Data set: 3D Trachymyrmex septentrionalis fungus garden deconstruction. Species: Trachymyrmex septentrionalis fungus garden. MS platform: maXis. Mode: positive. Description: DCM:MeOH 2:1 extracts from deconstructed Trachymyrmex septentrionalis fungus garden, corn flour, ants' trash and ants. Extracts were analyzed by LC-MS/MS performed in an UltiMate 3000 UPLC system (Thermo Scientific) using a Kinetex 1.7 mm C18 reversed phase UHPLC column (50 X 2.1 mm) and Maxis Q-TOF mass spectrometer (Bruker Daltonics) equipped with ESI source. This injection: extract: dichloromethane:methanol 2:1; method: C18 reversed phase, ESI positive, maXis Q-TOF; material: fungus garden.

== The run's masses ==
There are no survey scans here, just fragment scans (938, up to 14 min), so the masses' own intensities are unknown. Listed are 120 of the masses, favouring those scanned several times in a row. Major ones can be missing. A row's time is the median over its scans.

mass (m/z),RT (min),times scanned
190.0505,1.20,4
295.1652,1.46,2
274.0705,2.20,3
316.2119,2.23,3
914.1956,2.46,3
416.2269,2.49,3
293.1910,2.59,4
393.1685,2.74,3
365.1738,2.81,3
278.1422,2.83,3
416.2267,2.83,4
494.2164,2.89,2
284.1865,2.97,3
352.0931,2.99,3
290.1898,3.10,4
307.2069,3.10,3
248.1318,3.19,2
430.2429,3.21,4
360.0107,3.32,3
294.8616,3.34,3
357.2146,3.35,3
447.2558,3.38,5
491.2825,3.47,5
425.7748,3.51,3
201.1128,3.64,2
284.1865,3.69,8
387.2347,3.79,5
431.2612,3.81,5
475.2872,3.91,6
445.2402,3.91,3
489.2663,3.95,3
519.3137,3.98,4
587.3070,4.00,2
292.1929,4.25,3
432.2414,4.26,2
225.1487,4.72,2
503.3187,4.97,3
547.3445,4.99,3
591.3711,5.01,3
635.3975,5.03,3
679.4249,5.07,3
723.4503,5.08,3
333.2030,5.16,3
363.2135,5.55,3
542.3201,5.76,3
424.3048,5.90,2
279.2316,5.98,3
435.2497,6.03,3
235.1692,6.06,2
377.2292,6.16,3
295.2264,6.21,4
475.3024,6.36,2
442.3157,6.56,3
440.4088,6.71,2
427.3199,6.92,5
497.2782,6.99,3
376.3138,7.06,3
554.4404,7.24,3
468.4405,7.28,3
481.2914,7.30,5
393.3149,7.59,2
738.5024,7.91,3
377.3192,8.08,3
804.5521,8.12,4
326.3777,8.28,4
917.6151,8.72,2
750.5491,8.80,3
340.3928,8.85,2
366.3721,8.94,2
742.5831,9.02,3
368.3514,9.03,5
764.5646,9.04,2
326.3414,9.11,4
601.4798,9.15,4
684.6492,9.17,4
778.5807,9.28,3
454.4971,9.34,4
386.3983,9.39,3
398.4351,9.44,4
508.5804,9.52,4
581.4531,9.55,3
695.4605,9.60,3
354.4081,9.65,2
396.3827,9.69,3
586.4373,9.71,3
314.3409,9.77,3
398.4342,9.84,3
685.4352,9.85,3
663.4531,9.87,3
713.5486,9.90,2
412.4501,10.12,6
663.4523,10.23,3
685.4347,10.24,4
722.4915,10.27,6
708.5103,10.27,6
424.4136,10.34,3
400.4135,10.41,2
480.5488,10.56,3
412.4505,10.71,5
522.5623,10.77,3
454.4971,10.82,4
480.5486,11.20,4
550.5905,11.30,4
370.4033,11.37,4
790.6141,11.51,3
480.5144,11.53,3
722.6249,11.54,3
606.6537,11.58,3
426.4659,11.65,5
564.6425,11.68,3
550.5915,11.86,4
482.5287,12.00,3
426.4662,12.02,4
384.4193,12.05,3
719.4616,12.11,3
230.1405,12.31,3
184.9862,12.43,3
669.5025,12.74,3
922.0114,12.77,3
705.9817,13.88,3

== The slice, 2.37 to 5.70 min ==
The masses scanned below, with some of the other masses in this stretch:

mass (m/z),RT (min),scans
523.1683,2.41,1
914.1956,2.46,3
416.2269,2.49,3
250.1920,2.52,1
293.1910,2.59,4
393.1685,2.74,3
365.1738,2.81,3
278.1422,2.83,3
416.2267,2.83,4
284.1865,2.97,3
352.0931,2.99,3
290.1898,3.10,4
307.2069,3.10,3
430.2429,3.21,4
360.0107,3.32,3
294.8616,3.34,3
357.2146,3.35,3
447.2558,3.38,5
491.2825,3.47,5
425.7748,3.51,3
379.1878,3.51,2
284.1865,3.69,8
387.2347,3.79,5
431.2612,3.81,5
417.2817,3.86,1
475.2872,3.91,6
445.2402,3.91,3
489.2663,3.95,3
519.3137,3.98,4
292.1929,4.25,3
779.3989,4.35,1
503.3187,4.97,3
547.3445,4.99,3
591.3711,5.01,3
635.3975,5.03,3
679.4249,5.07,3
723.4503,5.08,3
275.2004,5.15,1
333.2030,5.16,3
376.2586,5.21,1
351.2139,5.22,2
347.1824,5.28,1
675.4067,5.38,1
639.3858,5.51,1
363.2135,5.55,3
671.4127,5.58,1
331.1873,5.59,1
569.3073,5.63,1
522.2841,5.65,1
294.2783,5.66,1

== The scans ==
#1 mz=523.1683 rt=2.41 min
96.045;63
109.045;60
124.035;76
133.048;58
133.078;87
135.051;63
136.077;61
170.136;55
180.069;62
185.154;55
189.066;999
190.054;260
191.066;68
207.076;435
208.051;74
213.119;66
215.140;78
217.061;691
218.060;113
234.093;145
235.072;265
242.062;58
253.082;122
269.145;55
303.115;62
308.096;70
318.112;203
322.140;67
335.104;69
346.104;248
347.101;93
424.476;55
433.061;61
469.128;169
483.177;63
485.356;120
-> Fragments with one fitting formula: 136.077 C8H10NO+, 96.045 C5H6NO+. Candidate ion formulas, none certain: C25H28N2NaO9+ 0.13. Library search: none.

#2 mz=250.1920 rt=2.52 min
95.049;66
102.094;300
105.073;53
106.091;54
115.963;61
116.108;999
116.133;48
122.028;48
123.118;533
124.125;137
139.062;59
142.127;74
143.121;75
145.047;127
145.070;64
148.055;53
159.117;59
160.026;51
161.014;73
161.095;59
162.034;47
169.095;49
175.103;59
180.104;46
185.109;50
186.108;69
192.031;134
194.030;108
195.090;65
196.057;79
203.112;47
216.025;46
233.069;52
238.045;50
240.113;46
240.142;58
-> Fragments with one fitting formula: 159.117 C12H15+, 123.118 C9H15+, 116.108 C6H14NO+. No confident formula. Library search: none.

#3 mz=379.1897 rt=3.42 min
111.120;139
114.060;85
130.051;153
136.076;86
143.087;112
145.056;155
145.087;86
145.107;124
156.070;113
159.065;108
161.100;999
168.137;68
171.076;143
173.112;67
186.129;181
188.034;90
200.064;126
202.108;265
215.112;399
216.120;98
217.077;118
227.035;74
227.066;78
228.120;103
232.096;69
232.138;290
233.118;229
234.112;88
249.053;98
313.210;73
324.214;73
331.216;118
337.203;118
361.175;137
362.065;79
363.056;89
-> Fragments with one fitting formula: 130.051 C5H8NO3+. No confident formula. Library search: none.

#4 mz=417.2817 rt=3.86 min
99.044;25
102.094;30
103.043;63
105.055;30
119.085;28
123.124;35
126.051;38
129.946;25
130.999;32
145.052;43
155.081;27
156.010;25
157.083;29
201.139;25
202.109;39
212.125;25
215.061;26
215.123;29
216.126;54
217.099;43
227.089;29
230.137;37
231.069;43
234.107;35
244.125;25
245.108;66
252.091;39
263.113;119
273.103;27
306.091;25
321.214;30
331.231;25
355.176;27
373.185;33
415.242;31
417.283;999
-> Fragments with one fitting formula: 119.085 C9H11+, 105.055 C4H9O3+. No confident formula. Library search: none.

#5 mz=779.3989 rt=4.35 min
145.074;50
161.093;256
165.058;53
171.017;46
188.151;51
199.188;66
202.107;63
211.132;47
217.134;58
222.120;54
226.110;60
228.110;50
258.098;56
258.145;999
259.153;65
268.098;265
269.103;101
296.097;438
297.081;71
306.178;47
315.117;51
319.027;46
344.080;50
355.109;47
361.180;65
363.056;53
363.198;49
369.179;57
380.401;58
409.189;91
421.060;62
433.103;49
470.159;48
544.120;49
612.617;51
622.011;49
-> Ion formula probably C45H55N4O8+.
Assigned peaks: 433.103: C23H17N2O7+; 369.179: C16H25N4O6+; 363.198: C24H27O3+; 361.180: C24H25O3+; 355.109: C22H15N2O3+; 315.117: C25H15+; 268.098: C16H14NO3+; 258.145: C11H20N3O4+; 258.098: C11H16NO6+; 228.110: C7H18NO7+; 217.134: C13H17N2O+; 161.093: C6H13N2O3+

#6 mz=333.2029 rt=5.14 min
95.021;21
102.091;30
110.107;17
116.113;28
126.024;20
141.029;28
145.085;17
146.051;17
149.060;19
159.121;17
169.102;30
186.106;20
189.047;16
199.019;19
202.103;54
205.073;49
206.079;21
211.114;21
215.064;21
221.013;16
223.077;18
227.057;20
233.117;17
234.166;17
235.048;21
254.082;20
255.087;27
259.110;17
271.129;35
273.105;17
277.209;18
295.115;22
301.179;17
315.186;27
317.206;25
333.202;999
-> Ion formula C18H30NaO4+; adduct and structure open. This ion alone may not settle the call.

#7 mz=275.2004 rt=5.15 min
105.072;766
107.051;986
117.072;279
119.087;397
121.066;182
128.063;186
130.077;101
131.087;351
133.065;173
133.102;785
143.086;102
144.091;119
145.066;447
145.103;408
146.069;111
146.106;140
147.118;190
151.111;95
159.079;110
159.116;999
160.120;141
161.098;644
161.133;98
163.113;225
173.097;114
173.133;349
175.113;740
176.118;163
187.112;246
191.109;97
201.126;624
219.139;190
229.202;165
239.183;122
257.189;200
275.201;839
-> Ion formula C18H27O2+; adduct and structure open.

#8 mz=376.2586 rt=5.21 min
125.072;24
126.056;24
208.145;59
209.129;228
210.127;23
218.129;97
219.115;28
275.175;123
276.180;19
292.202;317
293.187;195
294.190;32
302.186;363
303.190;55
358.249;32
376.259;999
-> [M+H]+ of C21H33N3O3, probably CC(C)(C)C(=O)Nc1cc(NC(=O)C(C)(C)C)cc(NC(=O)C(C)(C)C)c1. Likely class: Benzene and substituted derivatives.
Assigned peaks: 376.259: C21H34N3O3+ (precursor); 358.249: C21H32N3O2+; 302.186: C17H24N3O2+; 293.187: C16H25N2O3+; 292.202: C16H26N3O2+ from *Nc1cc(NC(=O)C(C)(C)C)cc(NC(=O)C(C)(C)C)c1; 275.175: C16H23N2O2+ from *c1cc(NC(=O)C(C)(C)C)cc(NC(=O)C(C)(C)C)c1; 219.115: C12H15N2O2+; 218.129: C12H16N3O+; 209.129: C11H17N2O2+; 208.145: C11H18N3O+; 126.056: C6H8NO2+; 125.072: C6H9N2O+
Ranked candidates for C21H33N3O3 [M+H]+: 71% CC(C)(C)C(=O)Nc1cc(NC(=O)C(C)(C)C)cc(NC(=O)C(C)(C)C)c1; 29% not listed

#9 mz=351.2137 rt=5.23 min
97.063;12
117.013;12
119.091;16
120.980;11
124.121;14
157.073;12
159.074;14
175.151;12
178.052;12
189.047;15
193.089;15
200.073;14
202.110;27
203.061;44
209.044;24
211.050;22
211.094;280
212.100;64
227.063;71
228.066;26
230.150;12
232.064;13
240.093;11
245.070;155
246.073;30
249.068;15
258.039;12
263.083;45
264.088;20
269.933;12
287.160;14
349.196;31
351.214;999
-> Tentatively the lipid FA 18:2;O3 (C18H32O5, [M+Na]+).

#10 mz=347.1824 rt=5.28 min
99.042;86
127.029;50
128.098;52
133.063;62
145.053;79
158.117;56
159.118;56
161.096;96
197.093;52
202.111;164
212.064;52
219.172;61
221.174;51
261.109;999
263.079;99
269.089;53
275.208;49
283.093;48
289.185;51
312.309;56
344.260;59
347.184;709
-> Ion formula probably C18H28NaO5+. This ion alone may not settle the call.
Assigned peaks: 347.184: C18H28NaO5+ (precursor); 261.109: C13H18NaO4+; 219.172: C13H24NaO+; 161.096: C11H13O+; 159.118: C12H15+; 133.063: C7H10NaO+; 99.042: C3H8NaO2+

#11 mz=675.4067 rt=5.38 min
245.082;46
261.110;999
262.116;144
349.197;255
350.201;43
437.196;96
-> Ion formula probably C36H60NaO10+.
Assigned peaks: 261.110: C13H18NaO4+; 245.082: C14H13O4+

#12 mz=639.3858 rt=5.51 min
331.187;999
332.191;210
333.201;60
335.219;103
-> Ion formula probably C36H56NaO8+. This scan alone may not settle the call.
Assigned peaks: 335.219: C18H32NaO4+; 331.187: C18H28NaO4+

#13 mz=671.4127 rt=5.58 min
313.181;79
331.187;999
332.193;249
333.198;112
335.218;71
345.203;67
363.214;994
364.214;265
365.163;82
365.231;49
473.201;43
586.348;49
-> Ion formula probably C37H60NaO9+.
Assigned peaks: 365.231: C19H34NaO5+; 345.203: C19H30NaO4+; 331.187: C18H28NaO4+

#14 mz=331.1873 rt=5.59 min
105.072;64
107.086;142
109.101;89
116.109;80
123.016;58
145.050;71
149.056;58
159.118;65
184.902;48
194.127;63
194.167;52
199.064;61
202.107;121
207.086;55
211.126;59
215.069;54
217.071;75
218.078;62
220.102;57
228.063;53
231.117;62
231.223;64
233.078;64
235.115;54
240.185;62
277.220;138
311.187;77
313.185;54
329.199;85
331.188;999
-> Ion formula probably C18H28NaO4+. This scan alone may not settle the call.

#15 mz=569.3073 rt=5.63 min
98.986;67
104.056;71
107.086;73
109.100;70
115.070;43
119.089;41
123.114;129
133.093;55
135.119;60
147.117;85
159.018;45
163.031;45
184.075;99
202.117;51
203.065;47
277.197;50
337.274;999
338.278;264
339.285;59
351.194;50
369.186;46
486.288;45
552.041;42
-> Ion formula probably C31H46NaO8+.
Assigned peaks: 351.194: C21H28NaO3+; 277.197: C21H25+; 147.117: C11H15+; 107.086: C8H11+

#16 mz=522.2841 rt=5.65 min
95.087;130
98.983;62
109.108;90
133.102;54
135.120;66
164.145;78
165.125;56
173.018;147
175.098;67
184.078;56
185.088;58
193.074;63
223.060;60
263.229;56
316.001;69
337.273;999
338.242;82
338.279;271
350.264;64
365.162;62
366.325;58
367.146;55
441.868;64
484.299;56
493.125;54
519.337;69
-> Ion formula probably C24H45NO9P+. Likely class: Glycerophospholipids. This scan alone may not settle the call.
Assigned peaks: 337.273: C21H37O3+; 223.060: C11H11O5+; 175.098: C8H15O4+; 133.102: C10H13+

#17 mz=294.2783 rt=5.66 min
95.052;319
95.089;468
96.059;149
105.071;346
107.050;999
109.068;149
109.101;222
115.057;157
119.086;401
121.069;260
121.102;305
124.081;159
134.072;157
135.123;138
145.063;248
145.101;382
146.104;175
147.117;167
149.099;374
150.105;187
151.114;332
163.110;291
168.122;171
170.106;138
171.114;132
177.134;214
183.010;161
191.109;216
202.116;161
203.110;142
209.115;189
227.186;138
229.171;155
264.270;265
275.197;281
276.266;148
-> Ion formula probably C19H36NO+.

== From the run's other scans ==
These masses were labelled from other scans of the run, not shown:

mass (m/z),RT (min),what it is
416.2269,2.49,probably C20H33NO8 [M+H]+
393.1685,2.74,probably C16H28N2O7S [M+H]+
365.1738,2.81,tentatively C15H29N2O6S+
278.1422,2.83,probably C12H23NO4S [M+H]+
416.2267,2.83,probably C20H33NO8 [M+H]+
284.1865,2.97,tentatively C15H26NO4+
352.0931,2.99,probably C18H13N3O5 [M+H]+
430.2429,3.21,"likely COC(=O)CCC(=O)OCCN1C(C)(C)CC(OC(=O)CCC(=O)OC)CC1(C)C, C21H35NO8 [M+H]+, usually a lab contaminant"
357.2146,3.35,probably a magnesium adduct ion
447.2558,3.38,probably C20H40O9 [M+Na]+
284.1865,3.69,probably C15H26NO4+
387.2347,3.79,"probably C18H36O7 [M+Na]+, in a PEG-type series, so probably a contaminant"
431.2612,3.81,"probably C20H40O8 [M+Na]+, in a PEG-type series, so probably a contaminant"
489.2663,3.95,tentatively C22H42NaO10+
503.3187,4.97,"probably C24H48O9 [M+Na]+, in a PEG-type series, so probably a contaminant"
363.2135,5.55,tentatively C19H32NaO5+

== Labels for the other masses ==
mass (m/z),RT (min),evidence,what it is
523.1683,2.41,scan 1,unassigned
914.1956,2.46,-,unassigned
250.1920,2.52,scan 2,unassigned
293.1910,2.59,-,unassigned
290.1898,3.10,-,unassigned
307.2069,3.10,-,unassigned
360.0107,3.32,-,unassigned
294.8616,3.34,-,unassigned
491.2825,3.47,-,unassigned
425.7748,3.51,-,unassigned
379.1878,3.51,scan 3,unassigned
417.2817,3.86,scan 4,unassigned
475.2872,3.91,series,"likely an ethoxylated polymer, one of a series 44.026 Da apart in neutral mass"
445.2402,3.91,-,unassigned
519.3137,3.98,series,"likely an ethoxylated polymer, one of a series 44.026 Da apart in neutral mass"
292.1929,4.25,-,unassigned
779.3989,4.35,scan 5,tentatively C45H55N4O8+
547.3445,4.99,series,"likely an ethoxylated polymer, one of a series 44.026 Da apart in neutral mass"
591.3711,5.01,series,"likely an ethoxylated polymer, one of a series 44.026 Da apart in neutral mass"
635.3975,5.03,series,"likely an ethoxylated polymer, one of a series 44.026 Da apart in neutral mass"
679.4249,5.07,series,"likely an ethoxylated polymer, one of a series 44.026 Da apart in neutral mass"
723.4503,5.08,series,"likely an ethoxylated polymer, one of a series 44.026 Da apart in neutral mass"
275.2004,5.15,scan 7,probably C18H27O2+
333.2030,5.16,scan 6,probably C18H30NaO4+
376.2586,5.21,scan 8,"likely CC(C)(C)C(=O)Nc1cc(NC(=O)C(C)(C)C)cc(NC(=O)C(C)(C)C)c1, C21H33N3O3 [M+H]+, usually a lab contaminant"
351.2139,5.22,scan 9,"tentatively FA 18:2;O3, C18H32O5 [M+Na]+"
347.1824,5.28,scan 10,tentatively C18H28NaO5+
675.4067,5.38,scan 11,tentatively C36H60NaO10+
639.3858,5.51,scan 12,tentatively C36H56NaO8+
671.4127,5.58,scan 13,tentatively C37H60NaO9+
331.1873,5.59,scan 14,tentatively C18H28NaO4+
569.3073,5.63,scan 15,tentatively C31H46NaO8+
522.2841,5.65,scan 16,tentatively C24H45NO9P+
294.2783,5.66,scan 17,tentatively C19H36NO+